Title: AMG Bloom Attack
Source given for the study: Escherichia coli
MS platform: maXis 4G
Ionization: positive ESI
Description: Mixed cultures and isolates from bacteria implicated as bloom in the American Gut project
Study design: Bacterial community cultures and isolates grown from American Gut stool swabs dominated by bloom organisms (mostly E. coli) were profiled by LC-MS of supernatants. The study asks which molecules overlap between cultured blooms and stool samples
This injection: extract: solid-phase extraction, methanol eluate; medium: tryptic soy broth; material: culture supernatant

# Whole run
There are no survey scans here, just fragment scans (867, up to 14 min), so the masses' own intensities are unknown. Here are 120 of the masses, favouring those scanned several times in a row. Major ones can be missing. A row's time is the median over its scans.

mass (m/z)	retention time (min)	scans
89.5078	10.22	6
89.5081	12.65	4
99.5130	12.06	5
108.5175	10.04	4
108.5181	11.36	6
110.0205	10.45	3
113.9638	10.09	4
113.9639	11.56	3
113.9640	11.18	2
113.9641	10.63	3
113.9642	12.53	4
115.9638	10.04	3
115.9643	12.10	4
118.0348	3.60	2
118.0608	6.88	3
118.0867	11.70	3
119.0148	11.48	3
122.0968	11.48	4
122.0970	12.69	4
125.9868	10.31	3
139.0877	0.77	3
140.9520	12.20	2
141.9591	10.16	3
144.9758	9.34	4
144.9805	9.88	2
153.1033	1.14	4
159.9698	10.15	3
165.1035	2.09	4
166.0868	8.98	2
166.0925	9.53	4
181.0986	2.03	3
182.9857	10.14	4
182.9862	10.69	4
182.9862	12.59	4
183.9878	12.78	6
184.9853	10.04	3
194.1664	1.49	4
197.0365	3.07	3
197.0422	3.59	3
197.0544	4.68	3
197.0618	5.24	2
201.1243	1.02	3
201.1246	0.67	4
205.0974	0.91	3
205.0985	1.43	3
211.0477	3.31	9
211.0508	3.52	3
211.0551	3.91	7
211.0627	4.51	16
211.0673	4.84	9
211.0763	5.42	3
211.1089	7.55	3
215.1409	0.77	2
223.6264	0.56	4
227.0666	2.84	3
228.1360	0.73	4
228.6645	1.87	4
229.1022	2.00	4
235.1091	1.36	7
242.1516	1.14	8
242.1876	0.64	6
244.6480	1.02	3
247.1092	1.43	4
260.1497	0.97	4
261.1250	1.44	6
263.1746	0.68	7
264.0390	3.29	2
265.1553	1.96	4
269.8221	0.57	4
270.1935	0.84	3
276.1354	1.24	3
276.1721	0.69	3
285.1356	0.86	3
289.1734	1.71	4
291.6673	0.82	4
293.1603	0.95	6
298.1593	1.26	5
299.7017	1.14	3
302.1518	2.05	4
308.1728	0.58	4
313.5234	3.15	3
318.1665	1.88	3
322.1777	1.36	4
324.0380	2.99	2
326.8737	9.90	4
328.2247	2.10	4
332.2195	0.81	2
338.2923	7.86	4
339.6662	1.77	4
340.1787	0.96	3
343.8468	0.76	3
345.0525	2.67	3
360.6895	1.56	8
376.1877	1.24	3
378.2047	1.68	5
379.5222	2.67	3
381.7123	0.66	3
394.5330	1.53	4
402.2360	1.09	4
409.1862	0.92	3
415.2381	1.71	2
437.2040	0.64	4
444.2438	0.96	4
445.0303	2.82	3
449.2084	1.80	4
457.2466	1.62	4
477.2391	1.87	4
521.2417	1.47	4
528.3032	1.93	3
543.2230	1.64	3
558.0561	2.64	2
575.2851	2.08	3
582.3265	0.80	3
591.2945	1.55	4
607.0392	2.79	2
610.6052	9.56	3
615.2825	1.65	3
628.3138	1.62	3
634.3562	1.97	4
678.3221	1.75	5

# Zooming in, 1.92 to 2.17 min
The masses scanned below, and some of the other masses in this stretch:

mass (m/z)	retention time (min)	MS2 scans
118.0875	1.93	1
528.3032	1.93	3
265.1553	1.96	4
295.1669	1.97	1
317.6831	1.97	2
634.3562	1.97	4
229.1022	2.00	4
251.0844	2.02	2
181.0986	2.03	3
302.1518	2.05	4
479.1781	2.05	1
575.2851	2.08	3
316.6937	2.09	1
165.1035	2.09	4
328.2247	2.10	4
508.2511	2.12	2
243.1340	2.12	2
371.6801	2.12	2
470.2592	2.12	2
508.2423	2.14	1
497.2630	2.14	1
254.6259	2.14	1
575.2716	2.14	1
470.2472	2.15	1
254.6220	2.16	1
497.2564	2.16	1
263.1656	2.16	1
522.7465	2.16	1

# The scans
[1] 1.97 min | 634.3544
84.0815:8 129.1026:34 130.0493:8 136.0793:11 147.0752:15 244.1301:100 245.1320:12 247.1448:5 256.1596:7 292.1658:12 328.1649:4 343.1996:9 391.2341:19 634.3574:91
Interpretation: Ion C30H48N7O8+, likely [M+H]+ of C30H47N7O8; structure open.
Peak assignments:
634.3574 = C30H48N7O8+ (precursor)
328.1649 = C18H22N3O3+
256.1596 = C7H22N5O5+
247.1448 = C14H19N2O2+
147.0752 = C5H11N2O3+
130.0493 = C5H8NO3+
129.1026 = C6H13N2O+
84.0815 = C5H10N+
Ranked candidates for C30H47N7O8 [M+H]+:
21% CC(C)C(NC(=O)C(CCCCN)NC(=O)C(N)Cc1ccc(O)cc1)C(=O)N1CCCC1C(=O)NC(CCC(N)=O)C(=O)O (in silico)
4% CC(C)C(NC(=O)C(Cc1ccc(O)cc1)NC(=O)C(N)CCCCN)C(=O)N1CCCC1C(=O)NC(CCC(N)=O)C(=O)O (in silico)
75% none of these

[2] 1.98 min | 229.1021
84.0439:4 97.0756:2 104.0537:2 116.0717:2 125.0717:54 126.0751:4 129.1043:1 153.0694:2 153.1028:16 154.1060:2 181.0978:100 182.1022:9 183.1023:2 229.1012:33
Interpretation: Tentatively cyclo(methionylpropyl), CSCCC1NC(=O)C2CCCN2C1=O or a related isomer (C10H16N2O2S, [M+H]+).
Peak assignments:
229.1012 = C10H17N2O2S+ (precursor)
181.0978 = C9H13N2O2+ (CH4S lost)
153.1028 = C8H13N2O+ (C2H4OS lost)
125.0717 = C6H9N2O+
84.0439 = C4H6NO+

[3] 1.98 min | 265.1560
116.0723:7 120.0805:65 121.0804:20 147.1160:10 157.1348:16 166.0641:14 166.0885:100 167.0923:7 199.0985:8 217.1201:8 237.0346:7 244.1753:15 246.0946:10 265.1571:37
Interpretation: Composition C14H21N2O3+; not identified further. This scan alone may not settle the call.

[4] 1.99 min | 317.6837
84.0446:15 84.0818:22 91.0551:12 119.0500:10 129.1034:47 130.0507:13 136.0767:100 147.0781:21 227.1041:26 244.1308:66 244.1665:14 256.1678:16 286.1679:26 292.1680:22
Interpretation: Small ions: 84.0818 C5H10N+, 84.0446 C4H6NO+. Possible markers: 84.0818 (lysine or pipecolate immonium).

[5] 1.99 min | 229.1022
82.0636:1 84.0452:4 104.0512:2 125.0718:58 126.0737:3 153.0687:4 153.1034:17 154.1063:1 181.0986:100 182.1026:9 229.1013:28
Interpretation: Composition C10H17N2O2S+; not identified further.

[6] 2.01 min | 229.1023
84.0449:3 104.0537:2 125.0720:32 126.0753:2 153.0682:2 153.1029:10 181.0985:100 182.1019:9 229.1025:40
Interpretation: Composition C10H17N2O2S+; not identified further.

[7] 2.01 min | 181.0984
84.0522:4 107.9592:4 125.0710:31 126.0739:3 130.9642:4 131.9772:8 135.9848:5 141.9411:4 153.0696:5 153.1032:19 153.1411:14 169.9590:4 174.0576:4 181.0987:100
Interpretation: Best ion formula, uncertain: C9H13N2O2+. This scan alone may not settle the call.

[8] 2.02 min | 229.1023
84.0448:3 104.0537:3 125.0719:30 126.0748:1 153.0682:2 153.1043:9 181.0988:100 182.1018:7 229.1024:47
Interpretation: Composition C10H17N2O2S+; not identified further.

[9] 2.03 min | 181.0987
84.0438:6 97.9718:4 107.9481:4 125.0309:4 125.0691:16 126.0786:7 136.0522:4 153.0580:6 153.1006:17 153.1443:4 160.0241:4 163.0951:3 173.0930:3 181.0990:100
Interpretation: Tentative formulas, best first: C9H13N2O2+ 0.09.

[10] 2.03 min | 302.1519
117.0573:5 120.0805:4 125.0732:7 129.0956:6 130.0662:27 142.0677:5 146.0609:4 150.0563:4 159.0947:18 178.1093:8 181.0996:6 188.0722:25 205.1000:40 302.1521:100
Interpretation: Best ion formula, uncertain: C16H20N3O3+. This scan alone may not settle the call.

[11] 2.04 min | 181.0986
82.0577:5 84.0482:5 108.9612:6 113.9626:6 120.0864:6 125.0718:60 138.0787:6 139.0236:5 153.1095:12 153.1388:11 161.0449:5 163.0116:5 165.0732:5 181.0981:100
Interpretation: Composition C9H13N2O2+; not identified further. This scan alone may not settle the call.
Peak assignments:
181.0981 = C9H13N2O2+ (precursor)
125.0718 = C6H9N2O+ (C3H4O lost)

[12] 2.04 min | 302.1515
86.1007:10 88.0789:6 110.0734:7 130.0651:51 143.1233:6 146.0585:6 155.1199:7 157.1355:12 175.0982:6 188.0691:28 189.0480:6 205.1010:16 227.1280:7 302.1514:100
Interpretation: Ion C16H20N3O3+, likely [M+H]+ of C16H19N3O3; structure open. This scan alone may not settle the call.
Peak assignments:
302.1514 = C16H20N3O3+ (precursor)
188.0691 = C11H10NO2+
146.0585 = C9H8NO+
130.0651 = C9H8N+
Ranked candidates for C16H19N3O3 [M+H]+:
13% prolyltryptophan, O=C(O)C(Cc1c[nH]c2ccccc12)NC(=O)C1CCCN1
87% none of these

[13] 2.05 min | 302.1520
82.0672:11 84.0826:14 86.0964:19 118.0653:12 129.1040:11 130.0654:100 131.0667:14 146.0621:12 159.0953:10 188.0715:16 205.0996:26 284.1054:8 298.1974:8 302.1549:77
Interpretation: Tentative formulas, best first: C14H25NO4P+ 0.31. Small ions: 130.0654 C9H8N+, 118.0653 C8H8N+, 86.0964 C5H12N+. Possible markers: 130.0654 (indole methylene), 86.0964 (leucine or isoleucine immonium).

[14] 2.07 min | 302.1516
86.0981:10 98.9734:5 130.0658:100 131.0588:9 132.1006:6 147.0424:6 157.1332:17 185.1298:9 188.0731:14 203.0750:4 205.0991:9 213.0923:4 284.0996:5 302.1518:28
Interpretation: Ion C16H20N3O3+, likely [M+H]+ of C16H19N3O3; structure open. This scan alone may not settle the call.
Peak assignments:
302.1518 = C16H20N3O3+ (precursor)
213.0923 = C14H13O2+ (C2H7N3O lost)
132.1006 = C6H14NO2+
131.0588 = C8H7N2+
130.0658 = C9H8N+
Ranked candidates for C16H19N3O3 [M+H]+:
17% prolyltryptophan, O=C(O)C(Cc1c[nH]c2ccccc12)NC(=O)C1CCCN1
83% none of these

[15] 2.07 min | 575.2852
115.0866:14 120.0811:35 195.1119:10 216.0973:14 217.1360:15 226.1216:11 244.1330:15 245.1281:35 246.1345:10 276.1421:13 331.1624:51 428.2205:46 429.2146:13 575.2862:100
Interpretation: [M+H]+ of C27H38N6O8; probably NC(=O)CCC(NC(=O)C1CCCN1C(=O)C1CCCN1C(=O)C(N)Cc1ccccc1)C(=O)NC(CO)C(=O)O or a near isomer.
Peak assignments:
575.2862 = C27H39N6O8+ (precursor)
429.2146 = C22H29N4O5+
245.1281 = C14H17N2O2+
244.1330 = C15H18NO2+
226.1216 = C15H16NO+
216.0973 = C8H14N3O4+
195.1119 = C10H15N2O2+
120.0811 = C8H10N+
115.0866 = C5H11N2O+

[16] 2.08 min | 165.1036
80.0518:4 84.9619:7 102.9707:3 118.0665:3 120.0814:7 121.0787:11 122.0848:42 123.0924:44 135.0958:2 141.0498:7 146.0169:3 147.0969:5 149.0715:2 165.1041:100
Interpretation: Tentative formulas, best first: C7H18O2P+ 0.78; C9H13N2O+ 0.17. If right, neutral C7H17O2P, [M+H]+. Losses from the precursor: C2H2O to 123.0924.

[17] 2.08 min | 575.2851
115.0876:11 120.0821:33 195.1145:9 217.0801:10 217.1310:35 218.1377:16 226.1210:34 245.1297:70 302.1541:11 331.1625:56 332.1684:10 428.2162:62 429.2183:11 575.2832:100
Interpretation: [M+H]+ of C27H38N6O8; probably NC(=O)CCC(NC(=O)C1CCCN1C(=O)C1CCCN1C(=O)C(N)Cc1ccccc1)C(=O)NC(CO)C(=O)O or a near isomer.
Peak assignments:
575.2832 = C27H39N6O8+ (precursor)
226.1210 = C15H16NO+
217.0801 = C8H13N2O5+
195.1145 = C15H15+
120.0821 = C8H10N+
115.0876 = C5H11N2O+

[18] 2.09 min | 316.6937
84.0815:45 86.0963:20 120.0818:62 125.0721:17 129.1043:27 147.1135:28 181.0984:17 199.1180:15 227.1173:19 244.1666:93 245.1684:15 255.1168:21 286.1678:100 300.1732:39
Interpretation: Small ions: 86.0963 C5H12N+, 84.0815 C5H10N+. Possible markers: 86.0963 (leucine or isoleucine immonium), 84.0815 (lysine or pipecolate immonium).

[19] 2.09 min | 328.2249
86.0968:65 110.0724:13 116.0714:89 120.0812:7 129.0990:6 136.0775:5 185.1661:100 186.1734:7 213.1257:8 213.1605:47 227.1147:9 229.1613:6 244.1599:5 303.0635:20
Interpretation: Ion C16H30N3O4+, likely [M+H]+ of C16H29N3O4; structure open. Likely class: Carboxylic acids and derivatives.
Peak assignments:
213.1605 = C11H21N2O2+
213.1257 = C15H17O+
185.1661 = C10H21N2O+
120.0812 = C8H10N+
116.0714 = C5H10NO2+
86.0968 = C5H12N+
Ranked candidates for C16H29N3O4 [M+H]+:
25% Val-Leu-Pro, CC(C)CC(NC(=O)C(N)C(C)C)C(=O)N1CCCC1C(=O)O
10% Val-Ile-Pro, CCC(C)C(NC(=O)C(N)C(C)C)C(=O)N1CCCC1C(=O)O
65% none of these

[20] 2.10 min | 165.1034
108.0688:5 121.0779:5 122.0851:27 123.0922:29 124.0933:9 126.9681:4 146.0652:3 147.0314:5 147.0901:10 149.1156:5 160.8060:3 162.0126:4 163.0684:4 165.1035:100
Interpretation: Ion C9H13N2O+, likely [M+H]+ of C9H12N2O; structure open. Likely class: Diazines. This scan alone may not settle the call.
Peak assignments:
165.1035 = C9H13N2O+ (precursor)
147.0901 = C9H11N2+ (H2O lost)
123.0922 = C7H11N2+ (C2H2O lost)

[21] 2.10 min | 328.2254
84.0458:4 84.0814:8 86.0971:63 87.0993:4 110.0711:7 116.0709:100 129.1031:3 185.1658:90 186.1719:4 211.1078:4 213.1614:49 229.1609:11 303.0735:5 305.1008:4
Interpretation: Ion C16H30N3O4+, likely [M+H]+ of C16H29N3O4; structure open.
Peak assignments:
213.1614 = C11H21N2O2+
211.1078 = C10H15N2O3+
185.1658 = C10H21N2O+
116.0709 = C5H10NO2+
110.0711 = C5H8N3+
86.0971 = C5H12N+
84.0814 = C5H10N+
Ranked candidates for C16H29N3O4 [M+H]+:
29% Val-Leu-Pro, CC(C)CC(NC(=O)C(N)C(C)C)C(=O)N1CCCC1C(=O)O
14% Val-Ile-Pro, CCC(C)C(NC(=O)C(N)C(C)C)C(=O)N1CCCC1C(=O)O
6% Ile-Val-Pro, CCC(C)C(N)C(=O)NC(C(=O)N1CCCC1C(=O)O)C(C)C
5% Leu-Val-Pro, CC(C)CC(N)C(=O)NC(C(=O)N1CCCC1C(=O)O)C(C)C
46% none of these

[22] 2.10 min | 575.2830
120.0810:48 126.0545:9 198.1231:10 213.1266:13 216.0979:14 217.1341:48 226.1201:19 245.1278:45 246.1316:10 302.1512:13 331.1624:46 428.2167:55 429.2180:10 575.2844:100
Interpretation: [M+H]+ of C27H38N6O8; probably NC(=O)CCC(NC(=O)C1CCCN1C(=O)C1CCCN1C(=O)C(N)Cc1ccccc1)C(=O)NC(CO)C(=O)O or a near isomer.
Peak assignments:
575.2844 = C27H39N6O8+ (precursor)
245.1278 = C14H17N2O2+
217.1341 = C13H17N2O+
216.0979 = C8H14N3O4+
213.1266 = C15H17O+
198.1231 = C9H16N3O2+
126.0545 = C6H8NO2+
120.0810 = C8H10N+

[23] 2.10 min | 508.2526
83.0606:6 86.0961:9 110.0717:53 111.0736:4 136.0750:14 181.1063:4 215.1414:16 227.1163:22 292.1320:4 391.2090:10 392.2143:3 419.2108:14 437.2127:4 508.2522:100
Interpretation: Best ion formula, uncertain: C22H34N7O7+.
Peak assignments:
508.2522 = C22H34N7O7+ (precursor)
437.2127 = C19H29N6O6+ (C3H5NO lost)
391.2090 = C18H27N6O4+
227.1163 = C14H15N2O+
215.1414 = C15H19O+
136.0750 = C8H10NO+
110.0717 = C5H8N3+
86.0961 = C5H12N+
83.0606 = C4H7N2+

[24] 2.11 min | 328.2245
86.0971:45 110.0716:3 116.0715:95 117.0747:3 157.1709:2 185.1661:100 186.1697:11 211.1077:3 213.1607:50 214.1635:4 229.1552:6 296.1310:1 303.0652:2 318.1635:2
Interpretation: Ion C16H30N3O4+, likely [M+H]+ of C16H29N3O4; structure open.
Peak assignments:
229.1552 = C11H21N2O3+ (C5H9NO lost)
213.1607 = C11H21N2O2+
185.1661 = C10H21N2O+
116.0715 = C5H10NO2+
86.0971 = C5H12N+
Ranked candidates for C16H29N3O4 [M+H]+:
10% Ile-Val-Pro, CCC(C)C(N)C(=O)NC(C(=O)N1CCCC1C(=O)O)C(C)C
8% Val-Ile-Pro, CCC(C)C(NC(=O)C(N)C(C)C)C(=O)N1CCCC1C(=O)O
6% Leu-Val-Pro, CC(C)CC(N)C(=O)NC(C(=O)N1CCCC1C(=O)O)C(C)C
4% Val-Leu-Pro, CC(C)CC(NC(=O)C(N)C(C)C)C(=O)N1CCCC1C(=O)O
72% none of these

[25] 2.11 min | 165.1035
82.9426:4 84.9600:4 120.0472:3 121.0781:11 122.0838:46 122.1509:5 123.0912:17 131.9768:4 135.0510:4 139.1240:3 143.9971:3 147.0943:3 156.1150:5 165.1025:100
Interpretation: Ion C9H13N2O+, likely [M+H]+ of C9H12N2O; structure open. This scan alone may not settle the call.
Peak assignments:
165.1025 = C9H13N2O+ (precursor)
123.0912 = C7H11N2+ (C2H2O lost)

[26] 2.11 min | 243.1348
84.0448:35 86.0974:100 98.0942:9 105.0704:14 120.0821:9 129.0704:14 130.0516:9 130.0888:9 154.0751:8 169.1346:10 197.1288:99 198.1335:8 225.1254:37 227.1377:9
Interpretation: Ion C11H19N2O4+, likely [M+H]+ of C11H18N2O4; structure open.
Peak assignments:
197.1288 = C10H17N2O2+ (CH2O2 lost)
169.1346 = C9H17N2O+ (C2H2O3 lost)
129.0704 = C10H9+
120.0821 = C8H10N+
105.0704 = C8H9+
86.0974 = C5H12N+
84.0448 = C4H6NO+
Ranked candidates for C11H18N2O4 [M+H]+:
7% 3-(5-butan-2-yl-3,6-dioxopiperazin-2-yl)propanoic acid, CCC(C)C1NC(=O)C(CCC(=O)O)NC1=O
6% PyroglutamylIsoleucine, CCC(C)C(NC(=O)C1CCC(=O)N1)C(=O)O
5% Pyroglutamylleucine, CC(C)CC(NC(=O)C1CCC(=O)N1)C(=O)O
82% none of these

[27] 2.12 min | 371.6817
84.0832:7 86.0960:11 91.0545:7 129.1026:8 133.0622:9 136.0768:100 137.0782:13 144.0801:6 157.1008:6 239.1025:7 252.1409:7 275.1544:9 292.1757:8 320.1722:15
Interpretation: Small ions: 91.0545 C7H7+, 86.0960 C5H12N+.

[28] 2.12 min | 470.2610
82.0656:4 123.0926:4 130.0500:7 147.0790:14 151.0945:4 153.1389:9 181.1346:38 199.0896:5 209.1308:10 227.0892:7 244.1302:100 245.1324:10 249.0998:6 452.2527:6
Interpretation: Best ion formula, uncertain: C21H36N5O7+. This ion alone may not settle the call.
Peak assignments:
452.2527 = C21H34N5O6+ (H2O lost)
209.1308 = C16H17+
181.1346 = C10H17N2O+
153.1389 = C9H17N2+
147.0790 = C10H11O+
130.0500 = C5H8NO3+

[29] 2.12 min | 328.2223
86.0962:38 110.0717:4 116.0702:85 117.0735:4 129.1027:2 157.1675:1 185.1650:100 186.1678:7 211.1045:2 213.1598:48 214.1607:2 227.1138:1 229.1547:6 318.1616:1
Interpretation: Ion C16H30N3O4+, likely [M+H]+ of C16H29N3O4; structure open.
Peak assignments:
229.1547 = C11H21N2O3+ (C5H9NO lost)
213.1598 = C11H21N2O2+
185.1650 = C10H21N2O+
116.0702 = C5H10NO2+
86.0962 = C5H12N+
Ranked candidates for C16H29N3O4 [M+H]+:
29% Val-Leu-Pro, CC(C)CC(NC(=O)C(N)C(C)C)C(=O)N1CCCC1C(=O)O
14% Val-Ile-Pro, CCC(C)C(NC(=O)C(N)C(C)C)C(=O)N1CCCC1C(=O)O
6% Ile-Val-Pro, CCC(C)C(N)C(=O)NC(C(=O)N1CCCC1C(=O)O)C(C)C
5% Leu-Val-Pro, CC(C)CC(N)C(=O)NC(C(=O)N1CCCC1C(=O)O)C(C)C
46% none of these

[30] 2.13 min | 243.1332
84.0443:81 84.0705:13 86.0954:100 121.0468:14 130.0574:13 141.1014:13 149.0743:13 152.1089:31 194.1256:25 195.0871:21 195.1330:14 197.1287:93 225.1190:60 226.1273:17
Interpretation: Best ion formula, uncertain: C11H19N2O4+.
Peak assignments:
197.1287 = C10H17N2O2+ (CH2O2 lost)
141.1014 = C7H13N2O+
86.0954 = C5H12N+
84.0443 = C4H6NO+
Ranked candidates for C11H18N2O4 [M+H]+:
11% Pyroglutamylleucine, CC(C)CC(NC(=O)C1CCC(=O)N1)C(=O)O
4% CC(C)CC1NC(=O)C(CCC(=O)O)NC1=O
85% none of these

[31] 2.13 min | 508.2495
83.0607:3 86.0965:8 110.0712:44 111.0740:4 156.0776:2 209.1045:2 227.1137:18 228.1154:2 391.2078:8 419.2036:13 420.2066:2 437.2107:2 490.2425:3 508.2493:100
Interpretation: Ion C22H34N7O7+, likely [M+H]+ of C22H33N7O7; structure open.
Peak assignments:
508.2493 = C22H34N7O7+ (precursor)
490.2425 = C22H32N7O6+ (H2O lost)
437.2107 = C19H29N6O6+ (C3H5NO lost)
419.2036 = C19H27N6O5+ (C3H7NO2 lost)
391.2078 = C18H27N6O4+
110.0712 = C5H8N3+
86.0965 = C5H12N+
83.0607 = C4H7N2+
Ranked candidates for C22H33N7O7 [M+H]+:
21% CCC(C)C(NC(=O)CNC(=O)C1CCC(=O)N1)C(=O)NC(Cc1cnc[nH]1)C(=O)NC(C)C(=O)O (in silico)
79% none of these

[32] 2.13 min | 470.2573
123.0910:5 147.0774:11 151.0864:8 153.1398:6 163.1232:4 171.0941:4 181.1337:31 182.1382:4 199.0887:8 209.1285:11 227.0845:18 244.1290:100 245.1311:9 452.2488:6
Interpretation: Best ion formula, uncertain: C21H36N5O7+. This ion alone may not settle the call.
Peak assignments:
452.2488 = C21H34N5O6+ (H2O lost)
244.1290 = C10H18N3O4+
209.1285 = C11H17N2O2+
181.1337 = C10H17N2O+
163.1232 = C10H15N2+
153.1398 = C9H17N2+
151.0864 = C8H11N2O+
147.0774 = C5H11N2O3+
123.0910 = C7H11N2+

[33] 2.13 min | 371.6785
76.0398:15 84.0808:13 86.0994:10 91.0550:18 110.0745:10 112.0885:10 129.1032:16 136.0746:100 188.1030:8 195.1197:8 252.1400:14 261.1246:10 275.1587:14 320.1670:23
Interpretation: Small ions: 129.1032 C6H13N2O+, 84.0808 C5H10N+, 76.0398 C2H6NO2+.

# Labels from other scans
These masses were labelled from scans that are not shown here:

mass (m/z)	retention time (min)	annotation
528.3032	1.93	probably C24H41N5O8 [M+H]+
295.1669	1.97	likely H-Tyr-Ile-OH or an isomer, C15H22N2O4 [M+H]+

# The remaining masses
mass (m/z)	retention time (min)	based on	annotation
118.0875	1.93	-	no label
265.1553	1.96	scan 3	probably C14H21N2O3+
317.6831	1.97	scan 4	no label
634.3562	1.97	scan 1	probably C30H47N7O8 [M+H]+
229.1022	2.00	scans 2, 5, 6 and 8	tentatively cyclo(methionylpropyl) or an isomer, C10H16N2O2S [M+H]+
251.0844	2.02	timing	probably [M+Na]+ of the molecule that gives 229.1022 (tentatively cyclo(methionylpropyl) or an isomer)
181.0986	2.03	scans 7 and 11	tentatively C9H13N2O2+
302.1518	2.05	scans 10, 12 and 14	probably C16H19N3O3 [M+H]+
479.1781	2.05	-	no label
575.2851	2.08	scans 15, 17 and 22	likely NC(=O)CCC(NC(=O)C1CCCN1C(=O)C1CCCN1C(=O)C(N)Cc1ccccc1)C(=O)NC(CO)C(=O)O or an isomer, C27H38N6O8 [M+H]+
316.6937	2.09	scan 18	no label
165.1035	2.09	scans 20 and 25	probably C9H12N2O [M+H]+
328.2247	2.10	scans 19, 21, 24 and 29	probably C16H29N3O4 [M+H]+
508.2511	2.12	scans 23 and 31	probably C22H33N7O7 [M+H]+
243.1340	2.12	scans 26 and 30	probably C11H18N2O4 [M+H]+
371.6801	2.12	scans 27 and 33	no label
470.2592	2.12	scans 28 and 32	tentatively C21H36N5O7+
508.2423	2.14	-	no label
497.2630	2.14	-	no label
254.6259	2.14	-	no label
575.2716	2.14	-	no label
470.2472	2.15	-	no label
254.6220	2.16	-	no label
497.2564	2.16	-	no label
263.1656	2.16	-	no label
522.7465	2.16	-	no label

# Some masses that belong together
- At 2.00 min, 2 masses probably come from one molecule, tentatively cyclo(methionylpropyl) or an isomer (C10H16N2O2S): 229.1022 [M+H]+ and 251.0844 [M+Na]+.